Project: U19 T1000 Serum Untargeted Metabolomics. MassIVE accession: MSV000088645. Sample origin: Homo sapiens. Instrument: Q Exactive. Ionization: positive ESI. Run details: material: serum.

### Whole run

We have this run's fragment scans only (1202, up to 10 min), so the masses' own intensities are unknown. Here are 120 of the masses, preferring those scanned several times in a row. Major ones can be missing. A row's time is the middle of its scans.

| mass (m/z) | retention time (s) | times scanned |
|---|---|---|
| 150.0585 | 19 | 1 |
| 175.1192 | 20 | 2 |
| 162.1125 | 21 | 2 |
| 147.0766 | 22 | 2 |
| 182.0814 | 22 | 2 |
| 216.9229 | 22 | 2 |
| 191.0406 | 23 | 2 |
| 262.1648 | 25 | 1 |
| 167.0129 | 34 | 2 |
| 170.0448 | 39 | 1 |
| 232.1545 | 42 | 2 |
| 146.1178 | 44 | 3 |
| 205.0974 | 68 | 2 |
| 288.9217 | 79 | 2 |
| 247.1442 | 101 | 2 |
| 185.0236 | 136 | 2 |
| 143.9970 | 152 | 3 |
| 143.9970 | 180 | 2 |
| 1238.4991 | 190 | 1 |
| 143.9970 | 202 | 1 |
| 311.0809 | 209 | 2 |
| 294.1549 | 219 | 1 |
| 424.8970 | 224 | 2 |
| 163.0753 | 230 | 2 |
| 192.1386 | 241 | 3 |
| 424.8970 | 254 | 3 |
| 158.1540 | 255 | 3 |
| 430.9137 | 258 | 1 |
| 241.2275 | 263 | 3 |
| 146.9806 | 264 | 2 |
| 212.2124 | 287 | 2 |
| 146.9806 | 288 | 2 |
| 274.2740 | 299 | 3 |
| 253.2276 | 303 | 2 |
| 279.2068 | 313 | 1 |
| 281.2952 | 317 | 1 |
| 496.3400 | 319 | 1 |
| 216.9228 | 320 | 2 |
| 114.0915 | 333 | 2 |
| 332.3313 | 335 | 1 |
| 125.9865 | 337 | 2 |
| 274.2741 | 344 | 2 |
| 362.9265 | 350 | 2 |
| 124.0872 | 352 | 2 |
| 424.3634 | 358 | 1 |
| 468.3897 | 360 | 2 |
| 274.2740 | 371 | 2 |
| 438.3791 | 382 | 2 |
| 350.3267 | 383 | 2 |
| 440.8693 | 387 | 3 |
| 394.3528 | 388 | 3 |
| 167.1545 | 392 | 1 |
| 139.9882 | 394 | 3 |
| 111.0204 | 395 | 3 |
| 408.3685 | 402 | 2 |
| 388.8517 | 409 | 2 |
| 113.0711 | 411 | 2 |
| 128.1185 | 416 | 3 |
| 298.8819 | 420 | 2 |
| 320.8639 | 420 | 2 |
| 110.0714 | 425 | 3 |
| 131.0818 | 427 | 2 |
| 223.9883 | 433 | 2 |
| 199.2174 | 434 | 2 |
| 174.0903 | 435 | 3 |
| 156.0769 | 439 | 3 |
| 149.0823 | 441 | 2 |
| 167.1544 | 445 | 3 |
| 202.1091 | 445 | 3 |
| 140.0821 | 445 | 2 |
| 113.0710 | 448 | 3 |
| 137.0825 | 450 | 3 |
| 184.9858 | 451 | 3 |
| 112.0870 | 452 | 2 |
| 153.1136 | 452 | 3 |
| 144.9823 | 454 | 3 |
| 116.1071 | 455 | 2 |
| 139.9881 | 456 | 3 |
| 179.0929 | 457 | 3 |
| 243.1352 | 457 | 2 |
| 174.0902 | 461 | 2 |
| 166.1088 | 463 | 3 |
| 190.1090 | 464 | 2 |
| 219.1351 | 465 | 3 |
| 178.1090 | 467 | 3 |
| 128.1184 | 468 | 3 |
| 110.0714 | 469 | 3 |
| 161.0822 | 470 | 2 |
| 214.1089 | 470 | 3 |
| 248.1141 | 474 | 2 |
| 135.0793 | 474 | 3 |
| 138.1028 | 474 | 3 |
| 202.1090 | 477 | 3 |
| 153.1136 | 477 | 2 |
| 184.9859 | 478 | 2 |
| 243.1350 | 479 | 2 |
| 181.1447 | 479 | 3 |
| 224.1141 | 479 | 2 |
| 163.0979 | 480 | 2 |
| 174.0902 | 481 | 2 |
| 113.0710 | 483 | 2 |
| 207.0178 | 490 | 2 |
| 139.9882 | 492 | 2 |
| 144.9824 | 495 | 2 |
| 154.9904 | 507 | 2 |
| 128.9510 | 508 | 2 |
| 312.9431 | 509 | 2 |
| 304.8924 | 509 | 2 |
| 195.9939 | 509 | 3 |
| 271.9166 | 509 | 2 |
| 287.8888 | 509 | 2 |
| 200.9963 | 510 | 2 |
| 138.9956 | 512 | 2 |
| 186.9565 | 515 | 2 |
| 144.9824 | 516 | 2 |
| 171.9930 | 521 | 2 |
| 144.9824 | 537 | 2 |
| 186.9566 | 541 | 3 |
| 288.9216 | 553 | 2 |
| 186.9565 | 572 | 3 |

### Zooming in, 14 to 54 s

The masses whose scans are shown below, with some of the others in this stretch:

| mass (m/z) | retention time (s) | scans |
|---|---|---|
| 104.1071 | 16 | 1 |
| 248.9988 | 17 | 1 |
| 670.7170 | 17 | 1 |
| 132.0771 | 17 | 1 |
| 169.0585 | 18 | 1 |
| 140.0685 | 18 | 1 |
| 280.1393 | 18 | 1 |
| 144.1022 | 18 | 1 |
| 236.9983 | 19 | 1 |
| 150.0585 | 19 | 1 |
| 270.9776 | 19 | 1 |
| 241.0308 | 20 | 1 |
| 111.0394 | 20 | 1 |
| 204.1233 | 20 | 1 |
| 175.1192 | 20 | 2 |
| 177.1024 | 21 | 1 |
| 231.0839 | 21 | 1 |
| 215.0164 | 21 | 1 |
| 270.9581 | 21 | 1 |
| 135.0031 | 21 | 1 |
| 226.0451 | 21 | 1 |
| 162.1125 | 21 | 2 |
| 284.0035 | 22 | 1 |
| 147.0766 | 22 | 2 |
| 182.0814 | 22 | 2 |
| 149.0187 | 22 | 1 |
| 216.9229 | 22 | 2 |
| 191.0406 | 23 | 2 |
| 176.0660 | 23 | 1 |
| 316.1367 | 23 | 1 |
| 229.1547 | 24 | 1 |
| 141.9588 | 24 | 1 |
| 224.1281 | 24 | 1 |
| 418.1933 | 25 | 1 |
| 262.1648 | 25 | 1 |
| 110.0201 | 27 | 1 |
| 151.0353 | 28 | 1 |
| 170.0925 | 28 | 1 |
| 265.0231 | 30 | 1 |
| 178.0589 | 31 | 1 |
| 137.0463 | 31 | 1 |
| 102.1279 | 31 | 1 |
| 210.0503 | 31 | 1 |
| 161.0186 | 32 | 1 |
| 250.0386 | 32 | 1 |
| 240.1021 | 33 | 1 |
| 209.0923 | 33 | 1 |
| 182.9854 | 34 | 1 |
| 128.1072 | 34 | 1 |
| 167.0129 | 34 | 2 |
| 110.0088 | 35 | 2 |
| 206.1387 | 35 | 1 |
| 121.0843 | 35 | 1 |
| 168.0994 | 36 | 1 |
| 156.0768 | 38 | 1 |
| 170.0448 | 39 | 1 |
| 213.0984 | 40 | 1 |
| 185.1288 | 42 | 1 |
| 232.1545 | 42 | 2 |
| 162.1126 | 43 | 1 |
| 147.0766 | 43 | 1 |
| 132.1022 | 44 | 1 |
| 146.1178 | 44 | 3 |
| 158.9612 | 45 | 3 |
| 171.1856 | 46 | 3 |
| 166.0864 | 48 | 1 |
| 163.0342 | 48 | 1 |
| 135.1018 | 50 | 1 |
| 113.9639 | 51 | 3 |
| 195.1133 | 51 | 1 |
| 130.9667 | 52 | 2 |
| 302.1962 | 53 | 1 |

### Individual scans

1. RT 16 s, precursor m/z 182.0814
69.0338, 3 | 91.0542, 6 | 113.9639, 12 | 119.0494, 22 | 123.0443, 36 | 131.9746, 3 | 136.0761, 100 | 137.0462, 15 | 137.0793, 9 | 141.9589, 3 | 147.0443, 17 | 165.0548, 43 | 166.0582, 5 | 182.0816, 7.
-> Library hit: Tyrosine; C9H11NO3; [M+H]+; NC(Cc1ccc(O)cc1)C(=O)O.
Annotated peaks:
  182.0816 = C9H12NO3+ (precursor)
  165.0548 = C9H9O3+ (loss of NH3)
  147.0443 = C9H7O2+ (loss of H2O + NH3)
  136.0761 = C8H10NO+ (loss of CH2O2)
  123.0443 = C7H7O2+ (loss of C2H5NO)
  119.0494 = C8H7O+ (loss of CH5NO2)
  91.0542 = C7H7+ (loss of C2H5NO3)

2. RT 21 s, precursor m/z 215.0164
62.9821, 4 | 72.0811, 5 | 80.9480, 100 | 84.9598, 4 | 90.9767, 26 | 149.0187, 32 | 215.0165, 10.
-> Reads as inorganic or metal-containing ion.

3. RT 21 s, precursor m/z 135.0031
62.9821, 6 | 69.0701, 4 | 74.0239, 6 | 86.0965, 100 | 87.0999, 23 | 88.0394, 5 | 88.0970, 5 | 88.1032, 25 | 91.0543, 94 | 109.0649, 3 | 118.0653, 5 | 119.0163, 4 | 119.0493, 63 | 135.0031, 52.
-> Unassigned.

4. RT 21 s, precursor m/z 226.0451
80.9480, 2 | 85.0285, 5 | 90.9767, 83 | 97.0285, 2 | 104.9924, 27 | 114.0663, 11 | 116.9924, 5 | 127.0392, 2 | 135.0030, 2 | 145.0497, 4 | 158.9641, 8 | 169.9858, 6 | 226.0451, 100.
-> Appears at about the same time as scan 1, and the two masses fit one molecule, C9H11NO3, as [M+H]+ there and [M+2Na-H]+ here. From this scan alone: Reads as inorganic or metal-containing ion.

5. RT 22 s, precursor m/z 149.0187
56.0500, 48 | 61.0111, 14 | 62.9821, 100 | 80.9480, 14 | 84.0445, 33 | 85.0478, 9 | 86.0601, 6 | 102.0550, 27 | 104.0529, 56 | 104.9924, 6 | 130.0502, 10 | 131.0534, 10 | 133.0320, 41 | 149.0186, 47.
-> No confident match or formula.

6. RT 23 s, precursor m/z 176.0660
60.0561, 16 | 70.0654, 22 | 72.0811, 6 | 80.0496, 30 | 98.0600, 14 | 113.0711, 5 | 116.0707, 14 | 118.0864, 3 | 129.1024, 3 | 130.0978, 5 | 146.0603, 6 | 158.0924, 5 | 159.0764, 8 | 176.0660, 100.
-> Ion formula probably C5H10N3O4+. Possibly formed in the source.

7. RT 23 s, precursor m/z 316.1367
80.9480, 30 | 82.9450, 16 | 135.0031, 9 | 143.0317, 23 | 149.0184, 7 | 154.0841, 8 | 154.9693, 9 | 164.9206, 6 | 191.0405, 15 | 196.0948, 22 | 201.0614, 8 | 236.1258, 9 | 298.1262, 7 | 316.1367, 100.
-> Ion formula C12H23NNaO7+; adduct and structure open.
Annotated peaks:
  316.1367 = C12H23NNaO7+ (precursor)
  298.1262 = C12H21NNaO6+ (loss of H2O)
  236.1258 = C11H19NNaO3+ (loss of CH4O4)
  196.0948 = C8H15NNaO3+
  154.0841 = C6H13NNaO2+
  143.0317 = C4H8NaO4+

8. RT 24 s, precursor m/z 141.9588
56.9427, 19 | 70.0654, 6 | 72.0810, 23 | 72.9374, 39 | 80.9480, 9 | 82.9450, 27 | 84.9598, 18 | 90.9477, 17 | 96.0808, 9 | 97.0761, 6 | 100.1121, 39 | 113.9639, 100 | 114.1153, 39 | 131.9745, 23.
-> Reads as inorganic or metal-containing ion.

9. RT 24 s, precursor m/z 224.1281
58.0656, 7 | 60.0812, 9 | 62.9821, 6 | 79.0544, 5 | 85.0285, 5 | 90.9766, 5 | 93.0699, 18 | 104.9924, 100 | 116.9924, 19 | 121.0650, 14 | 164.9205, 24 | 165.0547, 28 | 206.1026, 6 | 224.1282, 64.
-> Ion formula probably C12H18NO3+. Much of the strong signal is not assigned to this ion.

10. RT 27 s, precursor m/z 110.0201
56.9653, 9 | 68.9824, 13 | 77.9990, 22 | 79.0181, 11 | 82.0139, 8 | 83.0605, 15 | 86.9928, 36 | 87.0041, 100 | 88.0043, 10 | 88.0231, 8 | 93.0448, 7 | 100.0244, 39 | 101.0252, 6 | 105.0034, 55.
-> Reads as inorganic or metal-containing ion.

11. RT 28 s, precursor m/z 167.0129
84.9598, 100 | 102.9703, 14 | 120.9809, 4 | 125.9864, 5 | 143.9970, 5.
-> Reads as inorganic or metal-containing ion.

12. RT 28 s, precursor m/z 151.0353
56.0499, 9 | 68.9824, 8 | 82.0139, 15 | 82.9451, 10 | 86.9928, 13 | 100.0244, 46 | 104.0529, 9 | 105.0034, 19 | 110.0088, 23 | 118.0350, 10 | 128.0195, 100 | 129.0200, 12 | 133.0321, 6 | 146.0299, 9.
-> Reads as magnesium adduct ion (MgC5H7N2O2+).

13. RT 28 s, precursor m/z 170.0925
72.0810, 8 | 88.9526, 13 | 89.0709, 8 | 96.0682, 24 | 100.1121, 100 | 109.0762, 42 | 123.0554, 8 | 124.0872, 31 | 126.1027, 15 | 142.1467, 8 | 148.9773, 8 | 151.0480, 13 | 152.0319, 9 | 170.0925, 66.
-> Ion formula C7H12N3O2+; adduct and structure open.

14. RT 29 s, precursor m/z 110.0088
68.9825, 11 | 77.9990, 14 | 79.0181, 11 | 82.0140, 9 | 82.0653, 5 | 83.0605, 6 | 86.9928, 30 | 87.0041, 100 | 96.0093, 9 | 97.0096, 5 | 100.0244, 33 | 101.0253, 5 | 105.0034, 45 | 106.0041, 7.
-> Reads as magnesium adduct ion (MgC3H4NO2+).

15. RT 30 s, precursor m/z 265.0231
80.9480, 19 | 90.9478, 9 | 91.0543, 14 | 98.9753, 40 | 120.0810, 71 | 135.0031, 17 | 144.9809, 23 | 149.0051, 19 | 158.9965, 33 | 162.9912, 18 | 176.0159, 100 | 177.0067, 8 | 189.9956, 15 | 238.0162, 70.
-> Reads as calcium adduct ion (CaC7H13O8+). This scan alone may not settle the call.

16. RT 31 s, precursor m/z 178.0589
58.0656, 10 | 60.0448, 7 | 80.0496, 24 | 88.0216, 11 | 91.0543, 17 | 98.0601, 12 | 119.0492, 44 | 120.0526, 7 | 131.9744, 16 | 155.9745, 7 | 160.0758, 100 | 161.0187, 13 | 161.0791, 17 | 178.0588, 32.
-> Ion formula probably C6H9N3NaO2+.

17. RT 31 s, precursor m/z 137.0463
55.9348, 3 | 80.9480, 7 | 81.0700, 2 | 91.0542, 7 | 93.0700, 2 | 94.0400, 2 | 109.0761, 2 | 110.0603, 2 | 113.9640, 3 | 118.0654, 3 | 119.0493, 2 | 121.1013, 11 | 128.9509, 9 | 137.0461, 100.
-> Ion formula C5H5N4O+; adduct and structure open. This scan alone may not settle the call.

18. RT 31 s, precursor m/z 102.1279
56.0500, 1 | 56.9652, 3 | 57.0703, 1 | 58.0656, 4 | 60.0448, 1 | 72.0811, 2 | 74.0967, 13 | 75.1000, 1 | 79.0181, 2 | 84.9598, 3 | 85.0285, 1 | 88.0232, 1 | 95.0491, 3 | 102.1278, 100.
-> Likely Triethylamine, CCN(CC)CC (C6H15N, [M+H]+). This scan alone may not settle the call.
Candidates for C6H15N [M+H]+, with the chance of each:
  Triethylamine, CCN(CC)CC: 0.71
  something else: 0.29
Annotated peaks:
  102.1278 = C6H16N+ (precursor)
  74.0967 = C4H12N+ (loss of C2H4)
  72.0811 = C4H10N+ (loss of C2H6)
  58.0656 = C3H8N+ (loss of C3H8)
  57.0703 = C4H9+ (loss of C2H7N)

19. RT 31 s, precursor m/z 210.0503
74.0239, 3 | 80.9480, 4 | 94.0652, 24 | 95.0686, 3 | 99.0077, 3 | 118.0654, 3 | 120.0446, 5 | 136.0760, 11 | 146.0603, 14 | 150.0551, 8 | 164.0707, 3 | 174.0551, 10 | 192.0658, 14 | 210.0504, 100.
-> Low-mass fragments fit 99.0077 C4H3O3+, 74.0239 C2H4NO2+.

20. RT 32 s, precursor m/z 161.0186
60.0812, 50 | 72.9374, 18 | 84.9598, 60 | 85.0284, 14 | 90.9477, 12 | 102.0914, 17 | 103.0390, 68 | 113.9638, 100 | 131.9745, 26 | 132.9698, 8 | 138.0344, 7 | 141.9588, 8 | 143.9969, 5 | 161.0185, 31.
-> Reads as inorganic or metal-containing ion. This scan alone may not settle the call.

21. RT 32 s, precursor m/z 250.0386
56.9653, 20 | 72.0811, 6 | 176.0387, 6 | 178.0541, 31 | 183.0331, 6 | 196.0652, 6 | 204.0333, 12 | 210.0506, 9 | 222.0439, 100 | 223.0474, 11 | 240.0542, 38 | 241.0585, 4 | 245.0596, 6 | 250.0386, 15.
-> Reads as calcium adduct ion (CaC10H12NO4+).

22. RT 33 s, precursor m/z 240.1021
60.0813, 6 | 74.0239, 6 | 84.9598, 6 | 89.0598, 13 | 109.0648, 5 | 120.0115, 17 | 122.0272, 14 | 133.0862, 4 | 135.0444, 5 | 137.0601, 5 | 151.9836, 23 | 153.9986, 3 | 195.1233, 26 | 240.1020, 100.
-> Low-mass fragments fit 133.0862 C6H13O3+, 89.0598 C4H9O2+, 74.0239 C2H4NO2+, 60.0813 C3H10N+. Possible markers: 133.0862 (polyethylene glycol unit), 89.0598 (polyethylene glycol unit).

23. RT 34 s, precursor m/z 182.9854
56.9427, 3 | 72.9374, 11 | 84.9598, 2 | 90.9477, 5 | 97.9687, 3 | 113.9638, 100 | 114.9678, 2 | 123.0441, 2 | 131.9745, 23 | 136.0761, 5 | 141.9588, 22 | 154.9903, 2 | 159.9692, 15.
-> Reads as inorganic or metal-containing ion.

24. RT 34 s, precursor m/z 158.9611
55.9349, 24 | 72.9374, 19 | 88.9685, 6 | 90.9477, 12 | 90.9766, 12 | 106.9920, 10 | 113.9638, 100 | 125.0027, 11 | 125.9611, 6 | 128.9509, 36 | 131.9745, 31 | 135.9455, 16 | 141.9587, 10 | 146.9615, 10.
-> Reads as inorganic or metal-containing ion.

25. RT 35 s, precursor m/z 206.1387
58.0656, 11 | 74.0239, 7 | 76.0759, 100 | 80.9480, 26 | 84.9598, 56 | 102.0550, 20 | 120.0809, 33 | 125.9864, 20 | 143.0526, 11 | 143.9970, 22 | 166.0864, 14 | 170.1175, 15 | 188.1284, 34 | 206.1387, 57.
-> Tentatively Dexpanthenol, CC(C)(CO)C(O)C(=O)NCCCO (C9H19NO4, [M+H]+). Class: Fatty Acyls.
Candidates for C9H19NO4 [M+H]+, with the chance of each:
  Dexpanthenol, CC(C)(CO)C(O)C(=O)NCCCO: 0.57
  2,4-dihydroxy-2-(3-hydroxypropylamino)-3,3-dimethylbutanal, CC(C)(CO)C(O)(C=O)NCCCO: 0.03
  something else: 0.40
Annotated peaks:
  206.1387 = C9H20NO4+ (precursor)
  188.1284 = C9H18NO3+ (loss of H2O)
  170.1175 = C9H16NO2+ (loss of 2 H2O)
  120.0809 = C8H10N+
  102.0550 = C4H8NO2+
  76.0759 = C3H10NO+
  74.0239 = C2H4NO2+
  58.0656 = C3H8N+

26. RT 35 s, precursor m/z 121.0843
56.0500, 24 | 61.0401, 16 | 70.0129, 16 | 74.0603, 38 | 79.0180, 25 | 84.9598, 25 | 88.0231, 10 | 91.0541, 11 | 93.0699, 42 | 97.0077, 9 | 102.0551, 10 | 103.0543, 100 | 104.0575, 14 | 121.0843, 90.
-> Ion formula C8H10N+; adduct and structure open. What was isolated is the M+1 isotope of that ion.

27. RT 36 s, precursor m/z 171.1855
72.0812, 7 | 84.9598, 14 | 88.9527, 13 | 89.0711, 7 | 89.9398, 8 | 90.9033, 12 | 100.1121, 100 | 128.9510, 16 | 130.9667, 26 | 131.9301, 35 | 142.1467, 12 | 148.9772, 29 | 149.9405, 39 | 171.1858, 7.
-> Likely formula C10H22N2 ([M+H]+, ion C10H23N2+). Much of the strong signal is not assigned to this ion.

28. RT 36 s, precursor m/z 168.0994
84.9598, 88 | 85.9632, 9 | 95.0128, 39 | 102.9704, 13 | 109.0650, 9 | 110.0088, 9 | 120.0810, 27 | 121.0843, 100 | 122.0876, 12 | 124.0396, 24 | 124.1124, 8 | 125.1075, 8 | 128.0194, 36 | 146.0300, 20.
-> Ion formula C7H15NNaO2+; adduct and structure open. Another ion of the same compound would help confirm this. Much of the strong signal is not assigned to this ion.

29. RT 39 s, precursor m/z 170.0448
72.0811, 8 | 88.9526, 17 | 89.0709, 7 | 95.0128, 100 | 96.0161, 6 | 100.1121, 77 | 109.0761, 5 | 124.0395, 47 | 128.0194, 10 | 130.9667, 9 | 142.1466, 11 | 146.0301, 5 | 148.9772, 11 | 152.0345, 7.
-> Tentatively N-(2-furoyl)glycine, O=C(O)CNC(=O)c1ccco1 (C7H7NO4, [M+H]+).
Candidates for C7H7NO4 [M+H]+, with the chance of each:
  N-(2-furoyl)glycine, O=C(O)CNC(=O)c1ccco1: 0.65
  something else: 0.35
Annotated peaks:
  152.0345 = C7H6NO3+ (loss of H2O)
  124.0395 = C6H6NO2+ (loss of CH2O2)
  95.0128 = C5H3O2+ (loss of C2H5NO2)

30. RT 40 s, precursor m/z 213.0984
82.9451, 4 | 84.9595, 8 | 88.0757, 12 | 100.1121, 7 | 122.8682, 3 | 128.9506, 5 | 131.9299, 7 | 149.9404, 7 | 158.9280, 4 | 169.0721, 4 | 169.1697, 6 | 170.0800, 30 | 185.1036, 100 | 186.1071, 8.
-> Tentatively CN(C=O)c1c(N)n(C)c(=O)n(C)c1=O (C8H12N4O3, [M+H]+).
Candidates for C8H12N4O3 [M+H]+, with the chance of each:
  CN(C=O)c1c(N)n(C)c(=O)n(C)c1=O: 0.66
  something else: 0.34
Annotated peaks:
  185.1036 = C7H13N4O2+ (loss of CO)
  170.0800 = C6H10N4O2+•
  169.0721 = C6H9N4O2+ (loss of C2H4O)
  88.0757 = C4H10NO+

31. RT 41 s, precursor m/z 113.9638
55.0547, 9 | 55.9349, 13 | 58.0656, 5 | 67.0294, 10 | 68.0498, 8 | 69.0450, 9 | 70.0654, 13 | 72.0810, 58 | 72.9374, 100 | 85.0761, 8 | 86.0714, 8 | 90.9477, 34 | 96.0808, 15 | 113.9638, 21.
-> Reads as iron adduct ion (FeC2H4NO+). This scan alone may not settle the call.

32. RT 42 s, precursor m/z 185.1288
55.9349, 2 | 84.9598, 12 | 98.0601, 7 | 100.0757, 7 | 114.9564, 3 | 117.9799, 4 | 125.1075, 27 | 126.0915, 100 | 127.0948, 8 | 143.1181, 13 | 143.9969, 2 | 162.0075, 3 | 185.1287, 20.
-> Tentatively N-[3-(2-oxopyrrolidin-1-yl)propyl]acetamide, CC(=O)NCCCN1CCCC1=O (C9H16N2O2, [M+H]+).
Candidates for C9H16N2O2 [M+H]+, with the chance of each:
  N-[3-(2-oxopyrrolidin-1-yl)propyl]acetamide, CC(=O)NCCCN1CCCC1=O: 0.51
  something else: 0.49
Annotated peaks:
  185.1287 = C9H17N2O2+ (precursor)
  143.1181 = C7H15N2O+ (loss of C2H2O)
  126.0915 = C7H12NO+ (loss of C2H5NO)
  125.1075 = C7H13N2+ (loss of C2H4O2)
  100.0757 = C5H10NO+ (loss of C4H7NO)
  98.0601 = C5H8NO+ (loss of C4H9NO)

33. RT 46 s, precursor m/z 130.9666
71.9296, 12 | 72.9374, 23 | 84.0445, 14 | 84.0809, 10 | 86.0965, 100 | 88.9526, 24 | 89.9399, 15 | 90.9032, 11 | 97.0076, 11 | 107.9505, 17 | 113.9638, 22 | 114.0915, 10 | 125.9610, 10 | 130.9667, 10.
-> Reads as iron adduct ion (FeC2H5NO2+).

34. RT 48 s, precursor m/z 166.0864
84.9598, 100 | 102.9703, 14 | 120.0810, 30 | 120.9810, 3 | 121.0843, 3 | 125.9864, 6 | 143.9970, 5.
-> Ion formula C9H12NO2+; adduct and structure open. Much of the strong signal is not assigned to this ion.

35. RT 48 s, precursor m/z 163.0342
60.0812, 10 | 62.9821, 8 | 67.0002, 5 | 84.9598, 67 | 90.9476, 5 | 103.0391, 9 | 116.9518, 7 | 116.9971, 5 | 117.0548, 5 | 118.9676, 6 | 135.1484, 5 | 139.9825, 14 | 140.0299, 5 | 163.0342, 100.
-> Not annotated.

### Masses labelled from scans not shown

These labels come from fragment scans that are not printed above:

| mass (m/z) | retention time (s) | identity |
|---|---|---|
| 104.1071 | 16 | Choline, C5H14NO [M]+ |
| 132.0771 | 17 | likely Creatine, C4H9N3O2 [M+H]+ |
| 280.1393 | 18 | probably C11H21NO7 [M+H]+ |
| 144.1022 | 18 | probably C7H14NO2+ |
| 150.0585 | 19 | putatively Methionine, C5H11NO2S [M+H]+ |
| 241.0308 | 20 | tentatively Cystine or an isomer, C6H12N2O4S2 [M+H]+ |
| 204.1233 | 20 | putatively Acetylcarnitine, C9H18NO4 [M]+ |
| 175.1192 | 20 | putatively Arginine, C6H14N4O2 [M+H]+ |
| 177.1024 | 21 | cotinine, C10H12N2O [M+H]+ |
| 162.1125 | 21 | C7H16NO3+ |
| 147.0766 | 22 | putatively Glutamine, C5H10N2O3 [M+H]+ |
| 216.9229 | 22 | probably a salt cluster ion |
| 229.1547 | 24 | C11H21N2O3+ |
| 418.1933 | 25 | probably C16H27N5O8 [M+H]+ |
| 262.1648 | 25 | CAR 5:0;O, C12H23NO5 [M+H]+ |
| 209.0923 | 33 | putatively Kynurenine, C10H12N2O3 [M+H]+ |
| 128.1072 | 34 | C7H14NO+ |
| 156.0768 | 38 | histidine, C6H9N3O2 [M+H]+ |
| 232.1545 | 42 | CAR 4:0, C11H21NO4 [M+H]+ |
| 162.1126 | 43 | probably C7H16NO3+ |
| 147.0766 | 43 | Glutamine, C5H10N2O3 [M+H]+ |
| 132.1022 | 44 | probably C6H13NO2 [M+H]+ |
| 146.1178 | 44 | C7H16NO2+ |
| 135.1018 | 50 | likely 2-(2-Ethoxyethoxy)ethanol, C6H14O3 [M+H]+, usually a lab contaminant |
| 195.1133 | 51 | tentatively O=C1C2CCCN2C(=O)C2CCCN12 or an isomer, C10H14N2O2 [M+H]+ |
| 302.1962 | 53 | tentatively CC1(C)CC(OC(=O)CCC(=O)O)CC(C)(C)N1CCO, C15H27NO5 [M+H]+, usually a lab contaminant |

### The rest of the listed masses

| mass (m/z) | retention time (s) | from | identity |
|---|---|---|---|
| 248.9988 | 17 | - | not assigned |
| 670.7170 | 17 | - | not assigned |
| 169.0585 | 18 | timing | probably [M+Na]+ of the molecule that gives 147.0766 (putatively Glutamine) |
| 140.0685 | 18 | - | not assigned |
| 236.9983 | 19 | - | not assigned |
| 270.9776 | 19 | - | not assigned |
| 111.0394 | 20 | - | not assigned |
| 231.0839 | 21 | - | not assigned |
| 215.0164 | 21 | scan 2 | probably an inorganic or metal-containing ion |
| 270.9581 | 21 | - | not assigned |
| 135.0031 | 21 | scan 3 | not assigned |
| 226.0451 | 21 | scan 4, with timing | probably [M+2Na-H]+ of the molecule that gives 182.0814 (putatively Tyrosine) |
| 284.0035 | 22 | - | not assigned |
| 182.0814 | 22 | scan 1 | putatively Tyrosine, C9H11NO3 [M+H]+ |
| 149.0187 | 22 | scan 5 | not assigned |
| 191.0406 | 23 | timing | probably [M+2Na-H]+ of the molecule that gives 147.0766 (putatively Glutamine) |
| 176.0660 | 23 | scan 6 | tentatively C5H10N3O4+ |
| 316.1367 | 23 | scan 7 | C12H23NNaO7+ |
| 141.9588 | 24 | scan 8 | probably an inorganic or metal-containing ion |
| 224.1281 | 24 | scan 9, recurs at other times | tentatively C12H18NO3+ (the spectrum may be mixed) (perhaps background, or a peak's tail) |
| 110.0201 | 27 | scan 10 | probably an inorganic or metal-containing ion |
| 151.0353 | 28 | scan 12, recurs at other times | probably a magnesium adduct ion (perhaps background, or a peak's tail) |
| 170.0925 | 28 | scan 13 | probably C7H12N3O2+ |
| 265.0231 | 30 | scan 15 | probably a calcium adduct ion |
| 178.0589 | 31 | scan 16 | tentatively C6H9N3NaO2+ |
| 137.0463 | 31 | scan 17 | probably C5H5N4O+ |
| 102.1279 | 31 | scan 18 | likely Triethylamine, C6H15N [M+H]+, usually a lab contaminant |
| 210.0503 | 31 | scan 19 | not assigned |
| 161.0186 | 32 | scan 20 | probably an inorganic or metal-containing ion |
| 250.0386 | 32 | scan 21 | probably a calcium adduct ion |
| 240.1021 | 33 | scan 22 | not assigned |
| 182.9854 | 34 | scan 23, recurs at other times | probably an inorganic or metal-containing ion (perhaps background, or a peak's tail) |
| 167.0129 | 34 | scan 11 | probably an inorganic or metal-containing ion |
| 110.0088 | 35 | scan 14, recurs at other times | probably a magnesium adduct ion (perhaps background, or a peak's tail) |
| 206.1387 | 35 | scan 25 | tentatively Dexpanthenol, C9H19NO4 [M+H]+ |
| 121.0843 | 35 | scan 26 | perhaps an isotope peak of C8H10N+ |
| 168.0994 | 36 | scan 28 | probably C7H15NNaO2+ (the spectrum may be mixed) |
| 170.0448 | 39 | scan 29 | tentatively N-(2-furoyl)glycine, C7H7NO4 [M+H]+ |
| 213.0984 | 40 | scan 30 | tentatively CN(C=O)c1c(N)n(C)c(=O)n(C)c1=O, C8H12N4O3 [M+H]+ |
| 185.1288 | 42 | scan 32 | tentatively N-[3-(2-oxopyrrolidin-1-yl)propyl]acetamide, C9H16N2O2 [M+H]+ |
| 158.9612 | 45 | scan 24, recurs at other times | probably an inorganic or metal-containing ion (perhaps background, or a peak's tail) |
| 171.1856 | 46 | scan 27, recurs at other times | probably C10H22N2 [M+H]+ (the spectrum may be mixed) (perhaps background, or a peak's tail) |
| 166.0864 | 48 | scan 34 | probably C9H12NO2+ (the spectrum may be mixed) |
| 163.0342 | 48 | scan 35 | not assigned |
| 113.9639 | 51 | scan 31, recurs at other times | probably an iron adduct ion (perhaps background, or a peak's tail) |
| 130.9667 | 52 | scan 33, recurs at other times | probably an iron adduct ion (perhaps background, or a peak's tail) |

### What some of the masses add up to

- At 22 s, 3 masses probably come from one molecule, putatively Glutamine (C5H10N2O3): 147.0766 [M+H]+, 169.0585 [M+Na]+ and 191.0406 [M+2Na-H]+.
- At 22 s, 2 masses probably come from one molecule, putatively Tyrosine (C9H11NO3): 182.0814 [M+H]+ and 226.0451 [M+2Na-H]+.